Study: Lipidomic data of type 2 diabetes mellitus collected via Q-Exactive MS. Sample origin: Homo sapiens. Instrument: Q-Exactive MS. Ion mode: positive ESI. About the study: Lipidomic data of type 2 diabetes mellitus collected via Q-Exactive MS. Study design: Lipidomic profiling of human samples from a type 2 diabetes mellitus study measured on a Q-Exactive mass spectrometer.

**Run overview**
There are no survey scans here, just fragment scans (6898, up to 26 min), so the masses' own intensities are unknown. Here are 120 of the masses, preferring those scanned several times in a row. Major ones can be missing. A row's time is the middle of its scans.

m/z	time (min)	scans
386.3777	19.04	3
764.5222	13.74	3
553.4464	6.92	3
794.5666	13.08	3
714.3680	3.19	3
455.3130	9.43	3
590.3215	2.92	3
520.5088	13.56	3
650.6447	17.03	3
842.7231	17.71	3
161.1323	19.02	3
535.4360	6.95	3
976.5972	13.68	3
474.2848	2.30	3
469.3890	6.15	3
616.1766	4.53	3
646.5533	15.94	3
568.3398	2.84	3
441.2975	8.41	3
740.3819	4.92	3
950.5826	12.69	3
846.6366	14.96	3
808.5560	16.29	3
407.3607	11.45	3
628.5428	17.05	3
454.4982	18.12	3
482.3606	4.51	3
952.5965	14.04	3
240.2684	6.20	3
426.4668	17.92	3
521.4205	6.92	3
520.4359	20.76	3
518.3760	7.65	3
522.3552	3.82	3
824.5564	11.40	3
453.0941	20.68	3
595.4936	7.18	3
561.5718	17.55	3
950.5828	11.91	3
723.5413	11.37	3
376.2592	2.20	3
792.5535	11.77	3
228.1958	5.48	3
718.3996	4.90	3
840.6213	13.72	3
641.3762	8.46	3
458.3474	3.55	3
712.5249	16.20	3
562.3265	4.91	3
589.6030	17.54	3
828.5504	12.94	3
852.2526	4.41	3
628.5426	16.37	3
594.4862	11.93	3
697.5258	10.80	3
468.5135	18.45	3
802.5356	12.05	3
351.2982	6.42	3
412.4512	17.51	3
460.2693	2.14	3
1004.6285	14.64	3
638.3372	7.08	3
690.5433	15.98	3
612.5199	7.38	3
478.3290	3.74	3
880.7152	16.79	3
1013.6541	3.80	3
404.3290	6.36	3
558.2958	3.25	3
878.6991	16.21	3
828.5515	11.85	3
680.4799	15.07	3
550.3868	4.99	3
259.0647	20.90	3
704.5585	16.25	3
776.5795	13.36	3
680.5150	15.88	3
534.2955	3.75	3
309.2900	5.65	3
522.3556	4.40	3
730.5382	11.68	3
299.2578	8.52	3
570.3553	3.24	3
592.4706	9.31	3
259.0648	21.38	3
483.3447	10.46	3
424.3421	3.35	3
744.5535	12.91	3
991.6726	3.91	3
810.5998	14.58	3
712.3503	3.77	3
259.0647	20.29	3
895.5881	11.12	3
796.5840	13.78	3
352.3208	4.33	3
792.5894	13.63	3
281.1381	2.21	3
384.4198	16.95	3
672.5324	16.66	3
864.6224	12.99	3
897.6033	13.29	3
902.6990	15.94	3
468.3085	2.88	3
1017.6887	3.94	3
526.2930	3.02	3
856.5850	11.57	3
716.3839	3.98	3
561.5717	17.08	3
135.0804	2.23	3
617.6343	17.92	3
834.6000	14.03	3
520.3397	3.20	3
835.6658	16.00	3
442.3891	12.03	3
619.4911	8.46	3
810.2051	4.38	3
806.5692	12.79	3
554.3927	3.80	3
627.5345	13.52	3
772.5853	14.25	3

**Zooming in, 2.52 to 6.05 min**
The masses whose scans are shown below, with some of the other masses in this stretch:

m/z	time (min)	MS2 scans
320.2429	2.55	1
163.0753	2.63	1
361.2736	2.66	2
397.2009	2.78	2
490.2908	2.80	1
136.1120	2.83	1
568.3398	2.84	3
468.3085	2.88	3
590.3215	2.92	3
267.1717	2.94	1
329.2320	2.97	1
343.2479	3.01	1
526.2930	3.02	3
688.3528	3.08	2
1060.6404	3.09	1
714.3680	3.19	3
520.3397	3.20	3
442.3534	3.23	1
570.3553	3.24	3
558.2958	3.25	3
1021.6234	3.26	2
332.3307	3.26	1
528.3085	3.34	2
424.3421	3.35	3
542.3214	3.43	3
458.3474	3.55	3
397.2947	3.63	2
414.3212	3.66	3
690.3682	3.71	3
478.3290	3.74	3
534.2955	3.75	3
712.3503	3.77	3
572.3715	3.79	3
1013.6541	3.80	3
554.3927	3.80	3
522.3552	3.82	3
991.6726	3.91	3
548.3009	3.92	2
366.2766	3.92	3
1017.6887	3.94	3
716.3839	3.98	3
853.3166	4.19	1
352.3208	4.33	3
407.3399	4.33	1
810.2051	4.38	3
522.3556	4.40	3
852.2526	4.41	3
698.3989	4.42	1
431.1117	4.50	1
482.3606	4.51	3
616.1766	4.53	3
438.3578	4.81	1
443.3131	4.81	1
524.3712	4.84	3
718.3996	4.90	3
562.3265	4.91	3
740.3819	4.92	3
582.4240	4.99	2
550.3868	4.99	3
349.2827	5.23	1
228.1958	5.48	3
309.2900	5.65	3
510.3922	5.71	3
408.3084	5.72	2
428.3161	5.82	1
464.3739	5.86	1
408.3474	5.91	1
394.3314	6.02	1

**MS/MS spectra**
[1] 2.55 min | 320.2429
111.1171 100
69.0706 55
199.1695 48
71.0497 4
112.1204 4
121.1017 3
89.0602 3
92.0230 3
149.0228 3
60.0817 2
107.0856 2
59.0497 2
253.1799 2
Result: The ion is C16H34NO5+. Estimated probability 0.99.
Assigned peaks:
  199.1695 C12H23O2+ (loss of C4H11NO3)
  111.1171 C8H15+
  69.0706 C5H9+

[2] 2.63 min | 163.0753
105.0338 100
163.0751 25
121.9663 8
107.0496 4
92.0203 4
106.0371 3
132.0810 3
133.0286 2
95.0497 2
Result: The ion is C10H11O2+. Estimated probability 1.00.
Assigned peaks:
  163.0751 C10H11O2+ precursor
  107.0496 C7H7O+ (loss of C3H4O)
  105.0338 C7H5O+ (loss of C3H6O)
Chance of each structure for C10H10O2 [M+H]+:
  0.48 Benzoylacetone, CC(=O)CC(=O)c1ccccc1
  0.10 Allyl benzoate, C=CCOC(=O)c1ccccc1
  0.42 none of these

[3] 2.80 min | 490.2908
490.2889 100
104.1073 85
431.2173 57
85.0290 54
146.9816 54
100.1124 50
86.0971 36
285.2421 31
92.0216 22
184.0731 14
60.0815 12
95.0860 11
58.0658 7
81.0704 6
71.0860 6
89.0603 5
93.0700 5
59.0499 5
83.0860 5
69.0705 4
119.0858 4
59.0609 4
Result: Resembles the [M+Na]+ spectrum of LPC 16:0 (m/z 518.3217); the precursor differs by -C2H4. Ion C22H46NNaO7P+, neutral C22H46NO7P. The formula is firmer than the structure.
Assigned peaks:
  490.2889 C22H46NNaO7P+ precursor
  431.2173 C19H37NaO7P+ (loss of C3H9N)
  146.9816 C2H5NaO4P+
  119.0858 C9H11+
  104.1073 C5H14NO+
  95.0860 C7H11+
  93.0700 C7H9+
  86.0971 C5H12N+
  83.0860 C6H11+
  81.0704 C6H9+
  71.0860 C5H11+
  69.0705 C5H9+
  60.0815 C3H10N+
  58.0658 C3H8N+

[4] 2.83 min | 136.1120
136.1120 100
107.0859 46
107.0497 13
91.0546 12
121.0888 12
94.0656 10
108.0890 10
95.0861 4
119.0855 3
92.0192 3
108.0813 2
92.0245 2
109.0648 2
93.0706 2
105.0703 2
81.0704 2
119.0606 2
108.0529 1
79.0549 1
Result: The ion is C9H14N+. Estimated probability 1.00.
Assigned peaks:
  136.1120 C9H14N+ precursor
  121.0888 C8H11N+•
  119.0855 C9H11+ (loss of NH3)
  108.0813 C7H10N+ (loss of C2H4)
  107.0859 C8H11+ (loss of CH3N)
  105.0703 C8H9+ (loss of CH5N)
  95.0861 C7H11+ (loss of C2H3N)
  94.0656 C6H8N+ (loss of C3H6)
  93.0706 C7H9+ (loss of C2H5N)
  91.0546 C7H7+ (loss of C2H7N)

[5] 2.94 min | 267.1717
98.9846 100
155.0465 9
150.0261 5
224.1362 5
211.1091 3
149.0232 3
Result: Likely Tributyl phosphate, CCCCOP(=O)(OCCCC)OCCCC (C12H27O4P, [M+H]+). Estimated probability 0.90.
Assigned peaks:
  155.0465 C4H12O4P+ (loss of C8H16)
  98.9846 H4O4P+ (loss of C12H24)
Chance of each structure for C12H27O4P [M+H]+:
  0.90 Tributyl phosphate, CCCCOP(=O)(OCCCC)OCCCC
  0.10 none of these

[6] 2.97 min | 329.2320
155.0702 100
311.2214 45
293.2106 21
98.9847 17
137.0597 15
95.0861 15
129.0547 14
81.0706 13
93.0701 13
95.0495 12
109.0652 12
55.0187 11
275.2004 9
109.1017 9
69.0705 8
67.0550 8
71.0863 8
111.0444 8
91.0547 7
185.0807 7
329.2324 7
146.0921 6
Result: The ion is C18H33O5+. Estimated probability 0.93.
Assigned peaks:
  329.2324 C18H33O5+ precursor
  185.0807 C9H13O4+ (loss of C9H20O)
  155.0702 C8H11O3+ (loss of C10H22O2)
  137.0597 C8H9O2+
  129.0547 C6H9O3+
  111.0444 C6H7O2+
  109.1017 C8H13+
  109.0652 C7H9O+
  95.0861 C7H11+
  95.0495 C6H7O+
  93.0701 C7H9+
  91.0547 C7H7+
  81.0706 C6H9+
  71.0863 C5H11+
  69.0705 C5H9+
  67.0550 C5H7+
  55.0187 C3H3O+

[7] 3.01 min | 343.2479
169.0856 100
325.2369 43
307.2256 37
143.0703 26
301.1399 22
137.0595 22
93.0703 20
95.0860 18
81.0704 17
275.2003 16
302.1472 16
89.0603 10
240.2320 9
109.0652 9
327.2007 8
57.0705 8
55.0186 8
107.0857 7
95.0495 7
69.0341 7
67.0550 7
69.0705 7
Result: C19H35O5+; most likely C19H34O5 as [M+H]+. No structure assigned. Estimated probability 0.91.
Assigned peaks:
  169.0856 C9H13O3+ (loss of C10H22O2)
  143.0703 C7H11O3+
  137.0595 C8H9O2+
  109.0652 C7H9O+
  107.0857 C8H11+
  95.0860 C7H11+
  95.0495 C6H7O+
  93.0703 C7H9+
  81.0704 C6H9+
  69.0705 C5H9+
  69.0341 C4H5O+
  67.0550 C5H7+
  57.0705 C4H9+
  55.0186 C3H3O+

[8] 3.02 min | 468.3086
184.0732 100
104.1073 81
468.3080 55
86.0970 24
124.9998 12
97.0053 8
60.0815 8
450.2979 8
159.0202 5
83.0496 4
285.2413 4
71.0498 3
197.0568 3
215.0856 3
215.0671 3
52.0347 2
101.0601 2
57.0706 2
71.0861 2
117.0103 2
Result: This mass peaks at the same time as that of scan 3, and the two masses fit one molecule, C22H46NO7P, as [M+Na]+ there and [M+H]+ here. Fragments are those of a lysophosphatidylcholine. Mass fits LPC 14:0, C22H46NO7P, as [M+H]+.
Assigned peaks:
  468.3080 C22H47NO7P+ precursor
  450.2979 C22H45NO6P+ (loss of H2O)
  184.0732 C5H15NO4P+
  159.0202 C6H8O3P+
  124.9998 C2H6O4P+
  104.1073 C5H14NO+
  97.0053 CH6O3P+
  86.0970 C5H12N+
  83.0496 C5H7O+
  60.0815 C3H10N+

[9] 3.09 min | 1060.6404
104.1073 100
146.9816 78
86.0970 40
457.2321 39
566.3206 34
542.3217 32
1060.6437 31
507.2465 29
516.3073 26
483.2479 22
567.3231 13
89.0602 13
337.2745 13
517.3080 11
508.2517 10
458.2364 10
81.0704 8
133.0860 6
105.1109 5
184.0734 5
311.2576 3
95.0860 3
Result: Small ions: 133.0860 C6H13O3+, 104.1073 C5H14NO+, 89.0602 C4H9O2+, 86.0970 C5H12N+, 81.0704 C6H9+. No confident formula. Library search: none.

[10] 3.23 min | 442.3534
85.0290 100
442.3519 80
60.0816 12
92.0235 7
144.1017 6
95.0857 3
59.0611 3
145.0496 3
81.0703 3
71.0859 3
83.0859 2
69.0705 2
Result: Level 3: CAR 18:1;O | C25H47NO5 | [M+H]+.
Assigned peaks:
  442.3519 C25H48NO5+ precursor
  144.1017 C7H14NO2+
  85.0290 C4H5O2+
  60.0816 C3H10N+

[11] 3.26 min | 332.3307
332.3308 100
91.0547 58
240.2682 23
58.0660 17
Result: [M]+ of C23H42N: Benzyl-dimethyl-tetradecylammonium, CCCCCCCCCCCCCC[N+](C)(C)Cc1ccccc1, or an isomer much like it. Estimated probability 0.96.
Assigned peaks:
  332.3308 C23H42N+ precursor
  91.0547 C7H7+
  58.0660 C3H8N+

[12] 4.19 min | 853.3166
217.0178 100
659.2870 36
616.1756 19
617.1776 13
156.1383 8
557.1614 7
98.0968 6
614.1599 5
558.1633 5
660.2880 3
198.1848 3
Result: Small ions: 156.1383 C9H18NO+, 98.0968 C6H12N+. No confident formula. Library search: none.

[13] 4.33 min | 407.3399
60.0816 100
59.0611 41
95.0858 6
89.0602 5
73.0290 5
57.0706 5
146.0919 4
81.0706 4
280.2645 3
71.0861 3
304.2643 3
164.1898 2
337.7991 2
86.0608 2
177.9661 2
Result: Small ions: 95.0858 C7H11+, 89.0602 C4H9O2+. No confident formula. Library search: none.

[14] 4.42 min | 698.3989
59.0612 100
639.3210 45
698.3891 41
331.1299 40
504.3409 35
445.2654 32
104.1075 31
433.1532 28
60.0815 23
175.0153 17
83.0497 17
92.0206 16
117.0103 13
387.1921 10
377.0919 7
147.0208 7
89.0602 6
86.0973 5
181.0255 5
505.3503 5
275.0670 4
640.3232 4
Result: Small ions: 104.1075 C5H14NO+, 89.0602 C4H9O2+, 83.0497 C5H7O+, 60.0815 C3H10N+. No confident formula. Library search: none.

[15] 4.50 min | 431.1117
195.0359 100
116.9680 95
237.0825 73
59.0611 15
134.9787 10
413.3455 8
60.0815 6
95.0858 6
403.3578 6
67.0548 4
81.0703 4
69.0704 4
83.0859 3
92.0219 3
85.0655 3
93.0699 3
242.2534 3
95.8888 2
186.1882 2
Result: Small ions: 95.0858 C7H11+, 60.0815 C3H10N+, 59.0611 C2H7N2+. No confident formula. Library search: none.

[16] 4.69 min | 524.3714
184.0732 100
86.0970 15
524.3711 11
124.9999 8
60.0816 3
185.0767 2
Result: The ion is C26H55NO7P+. Estimated probability 1.00.
Assigned peaks:
  524.3711 C26H55NO7P+ precursor
  184.0732 C5H15NO4P+
  124.9999 C2H6O4P+
  86.0970 C5H12N+

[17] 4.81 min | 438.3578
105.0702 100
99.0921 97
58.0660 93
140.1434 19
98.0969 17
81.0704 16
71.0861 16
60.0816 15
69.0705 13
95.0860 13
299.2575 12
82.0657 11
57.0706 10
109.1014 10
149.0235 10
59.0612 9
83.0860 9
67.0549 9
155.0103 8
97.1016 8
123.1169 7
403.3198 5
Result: The ion is C26H48NO4+. Estimated probability 0.99.
Assigned peaks:
  149.0235 C8H5O3+
  123.1169 C9H15+
  109.1014 C8H13+
  105.0702 C8H9+
  97.1016 C7H13+
  95.0860 C7H11+
  83.0860 C6H11+
  81.0704 C6H9+
  71.0861 C5H11+
  69.0705 C5H9+
  67.0549 C5H7+
  57.0706 C4H9+

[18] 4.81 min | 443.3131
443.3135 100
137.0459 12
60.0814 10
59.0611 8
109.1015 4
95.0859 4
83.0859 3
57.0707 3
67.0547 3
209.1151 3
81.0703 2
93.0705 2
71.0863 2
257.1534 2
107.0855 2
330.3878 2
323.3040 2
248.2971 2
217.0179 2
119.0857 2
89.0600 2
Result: The ion is C26H44NaO4+. This ion alone may not settle the call.

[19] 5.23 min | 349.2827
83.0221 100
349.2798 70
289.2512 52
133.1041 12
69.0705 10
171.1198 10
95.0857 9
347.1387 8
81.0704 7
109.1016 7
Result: Small ions: 109.1016 C8H13+, 95.0857 C7H11+, 81.0704 C6H9+, 69.0705 C5H9+. No confident formula. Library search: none.

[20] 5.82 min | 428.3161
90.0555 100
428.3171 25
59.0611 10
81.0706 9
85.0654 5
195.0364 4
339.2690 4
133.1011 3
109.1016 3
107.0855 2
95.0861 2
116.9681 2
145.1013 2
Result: The ion is C27H42NO3+. Estimated probability 0.99.
Assigned peaks:
  428.3171 C27H42NO3+ precursor
  339.2690 C24H35O+ (loss of C3H7NO2)
  90.0555 C3H8NO2+
  85.0654 C5H9O+
  81.0706 C6H9+
Chance of each structure for C27H45NO5 [M+H-2H2O]+:
  0.12 Ala-HDCA, CC(NC(=O)CCC(C)C1CCC2C3CC(O)C4CC(O)CCC4(C)C3CCC12C)C(=O)O (in silico)
  0.10 COC1CCC2(C)C(C1)CC(O)C1C2CCC2(C)C(C(C)CCC(=O)NCC(=O)O)CCC12
  0.04 COC1CC2CC(O)CCC2(C)C2CCC3(C)C(C(C)CCC(=O)NCC(=O)O)CCC3C12
  0.74 none of these

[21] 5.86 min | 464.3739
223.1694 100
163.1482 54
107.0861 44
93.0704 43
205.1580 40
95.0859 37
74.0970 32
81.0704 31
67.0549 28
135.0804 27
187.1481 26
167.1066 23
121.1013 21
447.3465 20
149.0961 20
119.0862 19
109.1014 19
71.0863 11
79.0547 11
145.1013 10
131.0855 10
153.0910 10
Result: Ion formula probably C28H50NO4+. Estimated probability 0.50.
Assigned peaks:
  223.1694 C14H23O2+
  187.1481 C14H19+
  167.1066 C10H15O2+
  163.1482 C12H19+
  153.0910 C9H13O2+
  149.0961 C10H13O+
  145.1013 C11H13+
  135.0804 C9H11O+
  131.0855 C10H11+
  121.1013 C9H13+
  119.0862 C9H11+
  109.1014 C8H13+
  107.0861 C8H11+
  95.0859 C7H11+
  93.0704 C7H9+
  81.0704 C6H9+
  79.0547 C6H7+
  74.0970 C4H12N+
  71.0863 C5H11+
  67.0549 C5H7+

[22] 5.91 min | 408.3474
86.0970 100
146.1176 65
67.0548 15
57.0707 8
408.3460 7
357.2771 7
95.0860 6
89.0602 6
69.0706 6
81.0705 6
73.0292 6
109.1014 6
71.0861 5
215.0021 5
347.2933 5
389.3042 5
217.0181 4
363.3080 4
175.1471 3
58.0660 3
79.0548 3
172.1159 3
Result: Level 3: related to FA 18:2 amide of leucine, with +CH2 (+14.0157 Da). That gives C25H45NO3 ([M+H]+). Suggests one more CH2 (methylated form or homolog). The formula is firmer than the structure.
Assigned peaks:
  408.3460 C25H46NO3+ precursor
  146.1176 C7H16NO2+
  109.1014 C8H13+
  95.0860 C7H11+
  86.0970 C5H12N+
  81.0705 C6H9+
  79.0548 C6H7+
  71.0861 C5H11+
  69.0706 C5H9+
  67.0548 C5H7+
  57.0707 C4H9+

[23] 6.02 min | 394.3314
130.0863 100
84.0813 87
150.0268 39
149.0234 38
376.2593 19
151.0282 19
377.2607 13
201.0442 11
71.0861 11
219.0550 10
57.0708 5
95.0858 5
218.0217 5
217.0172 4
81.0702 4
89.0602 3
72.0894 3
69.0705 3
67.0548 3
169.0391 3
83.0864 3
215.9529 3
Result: The ion is C24H44NO3+. Estimated probability 0.99.
Assigned peaks:
  130.0863 C6H12NO2+
  95.0858 C7H11+
  84.0813 C5H10N+
  71.0861 C5H11+
  57.0708 C4H9+

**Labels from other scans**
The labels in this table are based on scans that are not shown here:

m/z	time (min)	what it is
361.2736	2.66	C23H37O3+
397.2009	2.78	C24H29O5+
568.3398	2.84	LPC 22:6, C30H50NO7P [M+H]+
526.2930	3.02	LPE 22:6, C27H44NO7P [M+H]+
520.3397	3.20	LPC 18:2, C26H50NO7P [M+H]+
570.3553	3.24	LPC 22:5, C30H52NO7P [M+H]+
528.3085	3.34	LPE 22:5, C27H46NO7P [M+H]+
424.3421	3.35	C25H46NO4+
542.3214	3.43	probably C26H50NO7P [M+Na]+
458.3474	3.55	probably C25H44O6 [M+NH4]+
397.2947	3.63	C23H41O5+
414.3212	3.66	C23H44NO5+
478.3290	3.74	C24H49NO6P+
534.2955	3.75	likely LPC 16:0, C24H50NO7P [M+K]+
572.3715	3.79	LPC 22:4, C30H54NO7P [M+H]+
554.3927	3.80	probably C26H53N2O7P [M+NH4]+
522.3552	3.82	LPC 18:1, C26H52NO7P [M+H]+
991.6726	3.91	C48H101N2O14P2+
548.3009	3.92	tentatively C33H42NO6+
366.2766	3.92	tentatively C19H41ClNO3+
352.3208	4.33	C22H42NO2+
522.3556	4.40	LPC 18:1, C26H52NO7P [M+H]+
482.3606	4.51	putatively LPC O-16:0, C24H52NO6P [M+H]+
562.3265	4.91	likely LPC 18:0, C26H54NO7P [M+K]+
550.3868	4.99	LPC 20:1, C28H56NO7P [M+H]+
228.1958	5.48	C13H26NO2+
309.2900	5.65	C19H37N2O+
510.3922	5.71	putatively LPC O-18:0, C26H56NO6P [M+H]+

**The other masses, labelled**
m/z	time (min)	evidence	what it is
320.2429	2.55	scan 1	C16H34NO5+
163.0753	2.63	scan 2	C10H11O2+
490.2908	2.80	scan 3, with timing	probably [M+Na]+ of the molecule that gives 468.3085 (LPC 14:0)
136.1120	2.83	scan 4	C9H14N+
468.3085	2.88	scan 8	LPC 14:0, C22H46NO7P [M+H]+
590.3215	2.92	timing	probably [M+Na]+ of the molecule that gives 568.3398 (LPC 22:6)
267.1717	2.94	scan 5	likely Tributyl phosphate, C12H27O4P [M+H]+, usually a lab contaminant
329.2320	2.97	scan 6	C18H33O5+
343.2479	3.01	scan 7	probably C19H34O5 [M+H]+
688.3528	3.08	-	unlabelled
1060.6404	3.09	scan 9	unlabelled
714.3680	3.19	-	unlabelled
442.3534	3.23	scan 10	CAR 18:1;O, C25H47NO5 [M+H]+
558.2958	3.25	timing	probably [M+K]+ of the molecule that gives 520.3397 (LPC 18:2)
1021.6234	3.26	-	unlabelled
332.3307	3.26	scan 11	Benzyl-dimethyl-tetradecylammonium or an isomer, C23H42N [M]+, usually a lab contaminant
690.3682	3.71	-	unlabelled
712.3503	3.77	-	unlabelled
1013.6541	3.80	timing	probably [2M+Na]+ of the molecule that gives 534.2955 (likely LPC 16:0)
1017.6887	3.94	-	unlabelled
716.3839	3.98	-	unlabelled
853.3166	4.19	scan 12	unlabelled
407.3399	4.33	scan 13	unlabelled
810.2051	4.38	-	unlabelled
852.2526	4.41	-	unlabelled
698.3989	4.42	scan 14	unlabelled
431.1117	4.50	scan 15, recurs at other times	unlabelled (perhaps background, or a peak's tail)
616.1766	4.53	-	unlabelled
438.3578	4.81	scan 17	C26H48NO4+
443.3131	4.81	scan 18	probably C26H44NaO4+
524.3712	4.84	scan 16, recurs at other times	C26H55NO7P+ (perhaps background, or a peak's tail)
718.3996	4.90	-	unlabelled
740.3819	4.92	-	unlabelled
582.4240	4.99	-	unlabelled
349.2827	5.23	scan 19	unlabelled
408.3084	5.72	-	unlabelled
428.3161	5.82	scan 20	C27H42NO3+
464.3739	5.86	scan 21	tentatively C28H50NO4+
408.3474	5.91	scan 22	probably C25H45NO3 [M+H]+
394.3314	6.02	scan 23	C24H44NO3+

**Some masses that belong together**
- At 2.84 min, 2 masses probably come from one molecule, LPC 22:6 (C30H50NO7P): 568.3398 [M+H]+ and 590.3215 [M+Na]+.
- At 2.88 min, 2 masses probably come from one molecule, LPC 14:0 (C22H46NO7P): 468.3085 [M+H]+ and 490.2908 [M+Na]+.
- At 3.20 min, 2 masses probably come from one molecule, LPC 18:2 (C26H50NO7P): 520.3397 [M+H]+ and 558.2958 [M+K]+.
- At 3.75 min, 2 masses probably come from one molecule, likely LPC 16:0 (C24H50NO7P): 534.2955 [M+K]+ and 1013.6541 [2M+Na]+.